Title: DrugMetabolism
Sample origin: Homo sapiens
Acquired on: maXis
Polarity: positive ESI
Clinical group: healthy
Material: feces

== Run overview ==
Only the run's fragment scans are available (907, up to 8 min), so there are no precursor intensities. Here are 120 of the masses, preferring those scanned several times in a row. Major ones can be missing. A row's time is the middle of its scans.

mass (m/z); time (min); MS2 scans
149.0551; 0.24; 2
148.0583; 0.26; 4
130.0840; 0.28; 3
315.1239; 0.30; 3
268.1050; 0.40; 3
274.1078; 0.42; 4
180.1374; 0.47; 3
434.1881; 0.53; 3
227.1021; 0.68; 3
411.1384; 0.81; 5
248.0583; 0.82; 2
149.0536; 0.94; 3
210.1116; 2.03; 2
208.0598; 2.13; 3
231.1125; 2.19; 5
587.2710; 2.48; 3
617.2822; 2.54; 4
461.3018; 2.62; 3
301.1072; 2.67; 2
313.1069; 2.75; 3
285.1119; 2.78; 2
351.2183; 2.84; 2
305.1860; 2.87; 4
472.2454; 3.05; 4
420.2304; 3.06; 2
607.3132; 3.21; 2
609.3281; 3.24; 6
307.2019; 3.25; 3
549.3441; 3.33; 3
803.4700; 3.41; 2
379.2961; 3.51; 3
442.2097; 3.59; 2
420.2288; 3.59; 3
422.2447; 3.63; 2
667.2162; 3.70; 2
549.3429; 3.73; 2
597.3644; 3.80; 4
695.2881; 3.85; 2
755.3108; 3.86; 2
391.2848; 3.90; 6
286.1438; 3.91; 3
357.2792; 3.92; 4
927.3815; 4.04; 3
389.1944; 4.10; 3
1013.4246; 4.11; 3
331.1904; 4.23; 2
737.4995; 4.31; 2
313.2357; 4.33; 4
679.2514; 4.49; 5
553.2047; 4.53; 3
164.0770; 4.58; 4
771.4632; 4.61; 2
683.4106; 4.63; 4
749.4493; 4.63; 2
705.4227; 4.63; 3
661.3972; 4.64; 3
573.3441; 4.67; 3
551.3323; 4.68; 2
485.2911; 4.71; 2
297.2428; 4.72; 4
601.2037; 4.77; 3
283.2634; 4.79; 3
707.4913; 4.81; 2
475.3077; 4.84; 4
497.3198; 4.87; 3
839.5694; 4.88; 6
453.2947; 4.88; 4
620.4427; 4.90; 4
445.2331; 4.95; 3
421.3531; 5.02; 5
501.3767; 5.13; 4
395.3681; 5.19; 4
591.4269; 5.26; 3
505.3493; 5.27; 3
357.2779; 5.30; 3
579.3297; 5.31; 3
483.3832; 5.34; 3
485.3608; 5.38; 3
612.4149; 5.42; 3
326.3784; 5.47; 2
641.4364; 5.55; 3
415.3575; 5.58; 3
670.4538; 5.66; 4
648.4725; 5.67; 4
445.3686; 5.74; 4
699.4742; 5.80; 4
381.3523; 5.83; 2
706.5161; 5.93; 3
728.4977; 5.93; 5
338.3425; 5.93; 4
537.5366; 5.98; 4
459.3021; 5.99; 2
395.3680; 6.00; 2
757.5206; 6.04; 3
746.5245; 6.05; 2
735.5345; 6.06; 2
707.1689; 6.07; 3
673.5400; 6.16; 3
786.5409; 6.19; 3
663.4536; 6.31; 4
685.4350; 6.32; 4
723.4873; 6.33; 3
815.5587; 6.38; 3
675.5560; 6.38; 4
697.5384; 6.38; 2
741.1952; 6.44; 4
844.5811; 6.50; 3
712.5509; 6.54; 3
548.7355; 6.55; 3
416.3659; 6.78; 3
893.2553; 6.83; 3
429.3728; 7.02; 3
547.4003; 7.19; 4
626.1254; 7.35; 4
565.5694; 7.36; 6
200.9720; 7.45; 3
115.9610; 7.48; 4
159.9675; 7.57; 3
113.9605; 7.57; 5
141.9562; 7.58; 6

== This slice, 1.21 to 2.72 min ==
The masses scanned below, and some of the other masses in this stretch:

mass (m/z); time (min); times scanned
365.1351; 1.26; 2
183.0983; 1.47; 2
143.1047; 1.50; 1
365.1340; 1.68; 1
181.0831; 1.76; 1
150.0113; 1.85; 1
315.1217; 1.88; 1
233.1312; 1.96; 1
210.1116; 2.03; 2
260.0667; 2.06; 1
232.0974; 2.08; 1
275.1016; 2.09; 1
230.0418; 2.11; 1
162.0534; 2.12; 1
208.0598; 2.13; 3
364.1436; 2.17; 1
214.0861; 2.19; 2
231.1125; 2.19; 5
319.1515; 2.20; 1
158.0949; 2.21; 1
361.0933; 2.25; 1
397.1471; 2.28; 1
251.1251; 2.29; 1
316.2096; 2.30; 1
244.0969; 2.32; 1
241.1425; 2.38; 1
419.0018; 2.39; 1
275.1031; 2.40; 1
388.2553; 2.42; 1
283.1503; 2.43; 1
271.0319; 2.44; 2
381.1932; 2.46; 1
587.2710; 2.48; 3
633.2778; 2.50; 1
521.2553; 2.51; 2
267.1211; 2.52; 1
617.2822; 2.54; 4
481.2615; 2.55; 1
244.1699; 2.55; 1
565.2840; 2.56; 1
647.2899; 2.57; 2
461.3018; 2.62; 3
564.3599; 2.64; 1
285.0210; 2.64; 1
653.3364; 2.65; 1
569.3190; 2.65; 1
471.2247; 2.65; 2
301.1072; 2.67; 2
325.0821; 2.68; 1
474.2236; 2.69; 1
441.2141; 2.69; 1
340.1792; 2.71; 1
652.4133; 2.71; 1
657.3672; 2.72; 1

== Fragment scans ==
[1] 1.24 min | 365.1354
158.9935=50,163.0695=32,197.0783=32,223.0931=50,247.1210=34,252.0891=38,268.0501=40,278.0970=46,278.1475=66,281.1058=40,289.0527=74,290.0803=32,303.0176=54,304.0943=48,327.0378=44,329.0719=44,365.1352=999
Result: Ion formula C20H22NaO5+; adduct and structure open. Another ion of the same compound would help confirm this.

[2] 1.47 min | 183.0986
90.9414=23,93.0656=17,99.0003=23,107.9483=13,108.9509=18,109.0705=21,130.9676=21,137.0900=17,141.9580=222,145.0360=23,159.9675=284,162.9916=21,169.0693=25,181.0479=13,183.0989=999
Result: Reads as inorganic or metal-containing ion. This scan alone may not settle the call. Confidence 0.78.

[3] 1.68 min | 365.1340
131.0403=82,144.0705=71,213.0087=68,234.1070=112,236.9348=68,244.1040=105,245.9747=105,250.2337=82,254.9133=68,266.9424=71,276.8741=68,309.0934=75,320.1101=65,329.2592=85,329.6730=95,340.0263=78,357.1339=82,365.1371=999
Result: Ion formula C20H22NaO5+; adduct and structure open. Another ion of the same compound would help confirm this.

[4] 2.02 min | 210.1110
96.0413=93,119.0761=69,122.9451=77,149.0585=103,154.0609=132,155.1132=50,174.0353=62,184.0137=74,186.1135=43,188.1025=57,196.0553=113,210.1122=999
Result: Ion formula C11H16NO3+; adduct and structure open. This scan alone may not settle the call.

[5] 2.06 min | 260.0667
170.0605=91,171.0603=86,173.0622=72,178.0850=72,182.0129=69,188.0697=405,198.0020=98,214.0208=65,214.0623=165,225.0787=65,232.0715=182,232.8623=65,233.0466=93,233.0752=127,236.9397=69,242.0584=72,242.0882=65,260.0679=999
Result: Losses from the precursor: CO to 232.0715, CH2O2 to 214.0623. No confident formula. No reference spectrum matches.

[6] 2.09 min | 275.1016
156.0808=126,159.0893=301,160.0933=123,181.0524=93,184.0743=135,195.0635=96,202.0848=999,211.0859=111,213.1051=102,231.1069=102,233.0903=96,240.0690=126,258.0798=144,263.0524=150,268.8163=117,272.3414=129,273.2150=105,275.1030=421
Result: Losses from the precursor: CH2O2 + H2O to 211.0859. Fragments with one fitting formula: 156.0808 C11H10N+. Formula candidates: C14H15N2O4+, score 0.42. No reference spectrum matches.

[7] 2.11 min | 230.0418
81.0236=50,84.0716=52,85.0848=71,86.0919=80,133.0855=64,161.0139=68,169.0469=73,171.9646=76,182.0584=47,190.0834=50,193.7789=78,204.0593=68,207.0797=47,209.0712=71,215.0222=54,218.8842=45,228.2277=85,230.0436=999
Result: Ion formula C10H9NNaO4+; adduct and structure open. Another ion of the same compound would help confirm this.

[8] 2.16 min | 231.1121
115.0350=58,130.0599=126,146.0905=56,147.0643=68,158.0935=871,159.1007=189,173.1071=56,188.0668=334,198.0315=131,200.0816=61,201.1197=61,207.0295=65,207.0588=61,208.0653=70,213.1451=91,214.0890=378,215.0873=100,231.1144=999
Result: Ion formula C13H15N2O2+; adduct and structure open. Some main peaks are unassigned, so the spectrum may be mixed.

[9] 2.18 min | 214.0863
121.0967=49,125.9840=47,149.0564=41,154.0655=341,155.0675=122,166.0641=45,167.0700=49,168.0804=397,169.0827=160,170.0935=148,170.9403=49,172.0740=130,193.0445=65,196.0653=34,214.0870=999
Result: C13H12NO2+; most likely C13H11NO2 as [M+H]+. No structure assigned. This scan alone may not settle the call. Confidence 0.82.
Fragment ions: 154.0655 = C11H8N+ (C2H4O2 lost); 166.0641 = C12H8N+ (CH4O2 lost); 168.0804 = C12H10N+ (CH2O2 lost); 172.0740 = C11H10NO+ (C2H2O lost); 214.0870 = C13H12NO2+ precursor

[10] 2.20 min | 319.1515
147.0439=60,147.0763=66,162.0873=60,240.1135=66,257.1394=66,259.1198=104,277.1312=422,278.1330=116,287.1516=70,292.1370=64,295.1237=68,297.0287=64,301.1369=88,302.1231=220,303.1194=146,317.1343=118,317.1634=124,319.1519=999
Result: Ion formula probably C18H23O5+. The call may need more than this one scan.

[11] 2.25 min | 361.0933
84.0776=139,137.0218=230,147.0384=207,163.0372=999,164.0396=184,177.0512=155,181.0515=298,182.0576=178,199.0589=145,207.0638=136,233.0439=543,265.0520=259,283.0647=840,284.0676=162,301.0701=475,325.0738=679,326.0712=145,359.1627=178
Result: Ion formula probably C18H17O8+. This scan alone may not settle the call.

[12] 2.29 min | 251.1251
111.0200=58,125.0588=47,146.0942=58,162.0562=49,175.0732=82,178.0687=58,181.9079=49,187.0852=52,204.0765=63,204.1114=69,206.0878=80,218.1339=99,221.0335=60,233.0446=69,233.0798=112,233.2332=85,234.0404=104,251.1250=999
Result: Ion formula probably C14H19O4+. May be an in-source fragment.

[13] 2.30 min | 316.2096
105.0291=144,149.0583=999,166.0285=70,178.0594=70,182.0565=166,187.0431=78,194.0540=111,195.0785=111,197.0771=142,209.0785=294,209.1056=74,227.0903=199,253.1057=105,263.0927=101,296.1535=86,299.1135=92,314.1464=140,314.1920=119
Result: Ion formula probably C16H30NO5+. This scan alone may not settle the call. Some main peaks are unassigned, so the spectrum may be mixed.

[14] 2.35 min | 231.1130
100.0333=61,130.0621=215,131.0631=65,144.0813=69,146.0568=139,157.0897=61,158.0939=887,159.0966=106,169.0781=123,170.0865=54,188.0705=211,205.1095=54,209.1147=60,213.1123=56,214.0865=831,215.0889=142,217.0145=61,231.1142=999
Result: Ion formula C13H15N2O2+; adduct and structure open. This scan alone may not settle the call.

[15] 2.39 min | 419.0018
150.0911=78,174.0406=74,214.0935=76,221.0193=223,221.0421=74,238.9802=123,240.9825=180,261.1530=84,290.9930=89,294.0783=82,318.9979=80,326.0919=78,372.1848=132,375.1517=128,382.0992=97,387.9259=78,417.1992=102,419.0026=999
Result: Ion formula probably C12H19Cl3NaO8+. This scan alone may not settle the call.

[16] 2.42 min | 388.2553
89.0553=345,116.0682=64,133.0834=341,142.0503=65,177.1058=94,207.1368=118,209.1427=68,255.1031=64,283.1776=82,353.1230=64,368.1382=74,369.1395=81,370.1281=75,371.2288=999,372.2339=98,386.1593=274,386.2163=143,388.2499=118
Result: [M+NH4]+ of C16H34O9, probably Octaethylene glycol, OCCOCCOCCOCCOCCOCCOCCOCCO. This scan alone may not settle the call. Confidence 0.84.
Chance of each structure for C16H34O9 [M+NH4]+: Octaethylene glycol, OCCOCCOCCOCCOCCOCCOCCOCCO (0.84); other (0.16)
Fragment ions: 207.1368 = C13H19O2+; 371.2288 = C16H35O9+ (NH3 lost); 388.2499 = C16H38NO9+ precursor

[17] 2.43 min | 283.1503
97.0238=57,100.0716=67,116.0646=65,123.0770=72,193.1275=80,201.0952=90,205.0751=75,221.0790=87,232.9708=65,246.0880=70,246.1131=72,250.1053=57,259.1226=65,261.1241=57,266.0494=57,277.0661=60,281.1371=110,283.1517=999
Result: Ion formula probably C13H24NaO5+. This scan alone may not settle the call.

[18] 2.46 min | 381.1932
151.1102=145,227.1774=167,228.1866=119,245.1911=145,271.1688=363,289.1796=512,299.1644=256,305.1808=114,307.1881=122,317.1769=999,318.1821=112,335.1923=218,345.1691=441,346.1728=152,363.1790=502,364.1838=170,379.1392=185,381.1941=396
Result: Ion formula probably C20H29O7+. The call may need more than this one scan. Confidence 0.74.
Fragment ions: 151.1102 = C10H15O+; 227.1774 = C17H23+; 245.1911 = C17H25O+; 271.1688 = C18H23O2+; 289.1796 = C18H25O3+ (C2H4O4 lost); 299.1644 = C19H23O3+; 307.1881 = C18H27O4+ (C2H2O3 lost); 345.1691 = C20H25O5+ (2 H2O lost); 363.1790 = C20H27O6+ (H2O lost)

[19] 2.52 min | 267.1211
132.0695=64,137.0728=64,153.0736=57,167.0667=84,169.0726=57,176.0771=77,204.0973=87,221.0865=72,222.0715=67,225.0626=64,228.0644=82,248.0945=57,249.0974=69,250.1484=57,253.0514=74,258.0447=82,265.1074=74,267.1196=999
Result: Ion formula C14H19O5+; adduct and structure open. This scan alone may not settle the call.

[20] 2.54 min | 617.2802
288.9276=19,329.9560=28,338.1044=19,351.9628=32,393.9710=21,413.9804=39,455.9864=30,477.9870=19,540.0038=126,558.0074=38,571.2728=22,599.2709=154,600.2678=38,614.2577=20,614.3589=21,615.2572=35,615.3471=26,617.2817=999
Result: Losses from the precursor: H2O to 599.2709, CH2O2 to 571.2728. No confident formula. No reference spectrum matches.

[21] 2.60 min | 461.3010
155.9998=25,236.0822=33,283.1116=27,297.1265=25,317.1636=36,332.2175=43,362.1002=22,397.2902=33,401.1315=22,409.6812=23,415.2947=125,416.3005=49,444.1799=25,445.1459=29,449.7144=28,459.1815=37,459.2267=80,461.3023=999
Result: Losses from the precursor: CH2O2 to 415.2947. No confident formula. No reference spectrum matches.

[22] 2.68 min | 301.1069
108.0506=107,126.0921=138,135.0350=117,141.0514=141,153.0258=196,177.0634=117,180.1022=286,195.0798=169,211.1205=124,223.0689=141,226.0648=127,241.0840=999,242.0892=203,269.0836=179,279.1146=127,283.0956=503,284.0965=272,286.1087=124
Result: Ion formula probably C17H17O5+. Some main peaks are unassigned, so the spectrum may be mixed.

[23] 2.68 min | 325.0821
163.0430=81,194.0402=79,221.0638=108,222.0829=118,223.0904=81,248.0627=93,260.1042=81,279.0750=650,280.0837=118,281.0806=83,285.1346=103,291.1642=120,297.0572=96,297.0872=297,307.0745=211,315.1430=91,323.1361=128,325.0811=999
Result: Ion formula probably C17H13N2O5+.

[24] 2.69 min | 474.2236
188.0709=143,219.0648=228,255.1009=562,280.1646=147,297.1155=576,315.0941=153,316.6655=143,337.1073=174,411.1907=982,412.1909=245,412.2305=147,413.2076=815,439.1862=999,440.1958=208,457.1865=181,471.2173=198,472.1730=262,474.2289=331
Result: Losses from the precursor: H2O + NH3 to 439.1862. No confident formula. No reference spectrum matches.

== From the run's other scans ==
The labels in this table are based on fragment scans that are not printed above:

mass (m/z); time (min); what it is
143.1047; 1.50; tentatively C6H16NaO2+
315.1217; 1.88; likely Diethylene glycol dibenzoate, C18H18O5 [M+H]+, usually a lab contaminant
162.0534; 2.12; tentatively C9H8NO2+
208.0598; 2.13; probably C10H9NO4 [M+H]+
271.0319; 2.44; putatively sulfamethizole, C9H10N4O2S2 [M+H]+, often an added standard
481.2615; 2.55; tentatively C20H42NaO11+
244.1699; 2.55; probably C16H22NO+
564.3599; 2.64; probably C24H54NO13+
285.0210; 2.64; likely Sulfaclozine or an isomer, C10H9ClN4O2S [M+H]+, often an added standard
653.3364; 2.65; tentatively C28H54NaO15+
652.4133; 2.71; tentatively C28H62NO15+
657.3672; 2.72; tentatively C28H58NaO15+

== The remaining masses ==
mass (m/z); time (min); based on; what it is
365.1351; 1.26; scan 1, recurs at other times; probably C20H22NaO5+ (perhaps background, or a peak's tail)
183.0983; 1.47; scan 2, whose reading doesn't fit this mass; no label
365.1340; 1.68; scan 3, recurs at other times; probably C20H22NaO5+ (perhaps background, or a peak's tail)
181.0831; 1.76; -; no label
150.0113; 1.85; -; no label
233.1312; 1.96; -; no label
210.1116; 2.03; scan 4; probably C11H16NO3+
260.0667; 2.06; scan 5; no label
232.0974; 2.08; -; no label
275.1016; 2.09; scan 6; no label
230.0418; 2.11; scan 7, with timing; probably [M+Na]+ of the molecule that gives 208.0598 (C10H9NO4)
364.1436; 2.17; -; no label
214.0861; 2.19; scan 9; probably C13H11NO2 [M+H]+
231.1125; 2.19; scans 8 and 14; probably C13H15N2O2+ (the spectrum may be mixed)
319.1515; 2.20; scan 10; tentatively C18H23O5+
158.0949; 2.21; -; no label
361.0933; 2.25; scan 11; tentatively C18H17O8+
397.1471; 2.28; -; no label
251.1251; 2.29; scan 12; tentatively C14H19O4+
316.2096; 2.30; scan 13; tentatively C16H30NO5+ (the spectrum may be mixed)
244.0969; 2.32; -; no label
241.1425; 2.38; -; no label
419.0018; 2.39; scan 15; tentatively C12H19Cl3NaO8+
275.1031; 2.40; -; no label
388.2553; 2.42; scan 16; likely Octaethylene glycol, C16H34O9 [M+NH4]+, usually a lab contaminant
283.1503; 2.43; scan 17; tentatively C13H24NaO5+
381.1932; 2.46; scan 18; tentatively C20H29O7+
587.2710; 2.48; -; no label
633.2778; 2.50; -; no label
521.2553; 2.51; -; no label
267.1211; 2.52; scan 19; probably C14H19O5+
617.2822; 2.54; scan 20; no label
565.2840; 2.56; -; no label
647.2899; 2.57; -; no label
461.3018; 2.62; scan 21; no label
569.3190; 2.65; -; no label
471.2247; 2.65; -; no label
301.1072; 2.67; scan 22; tentatively C17H17O5+ (the spectrum may be mixed)
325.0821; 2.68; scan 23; tentatively C17H13N2O5+
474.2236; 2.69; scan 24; no label
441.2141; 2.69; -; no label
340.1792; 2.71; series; likely an ethoxylated polymer, in a series with steps of C2H4O

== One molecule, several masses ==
- At 2.13 min, 2 masses probably come from one molecule, C10H9NO4: 208.0598 [M+H]+ and 230.0418 [M+Na]+.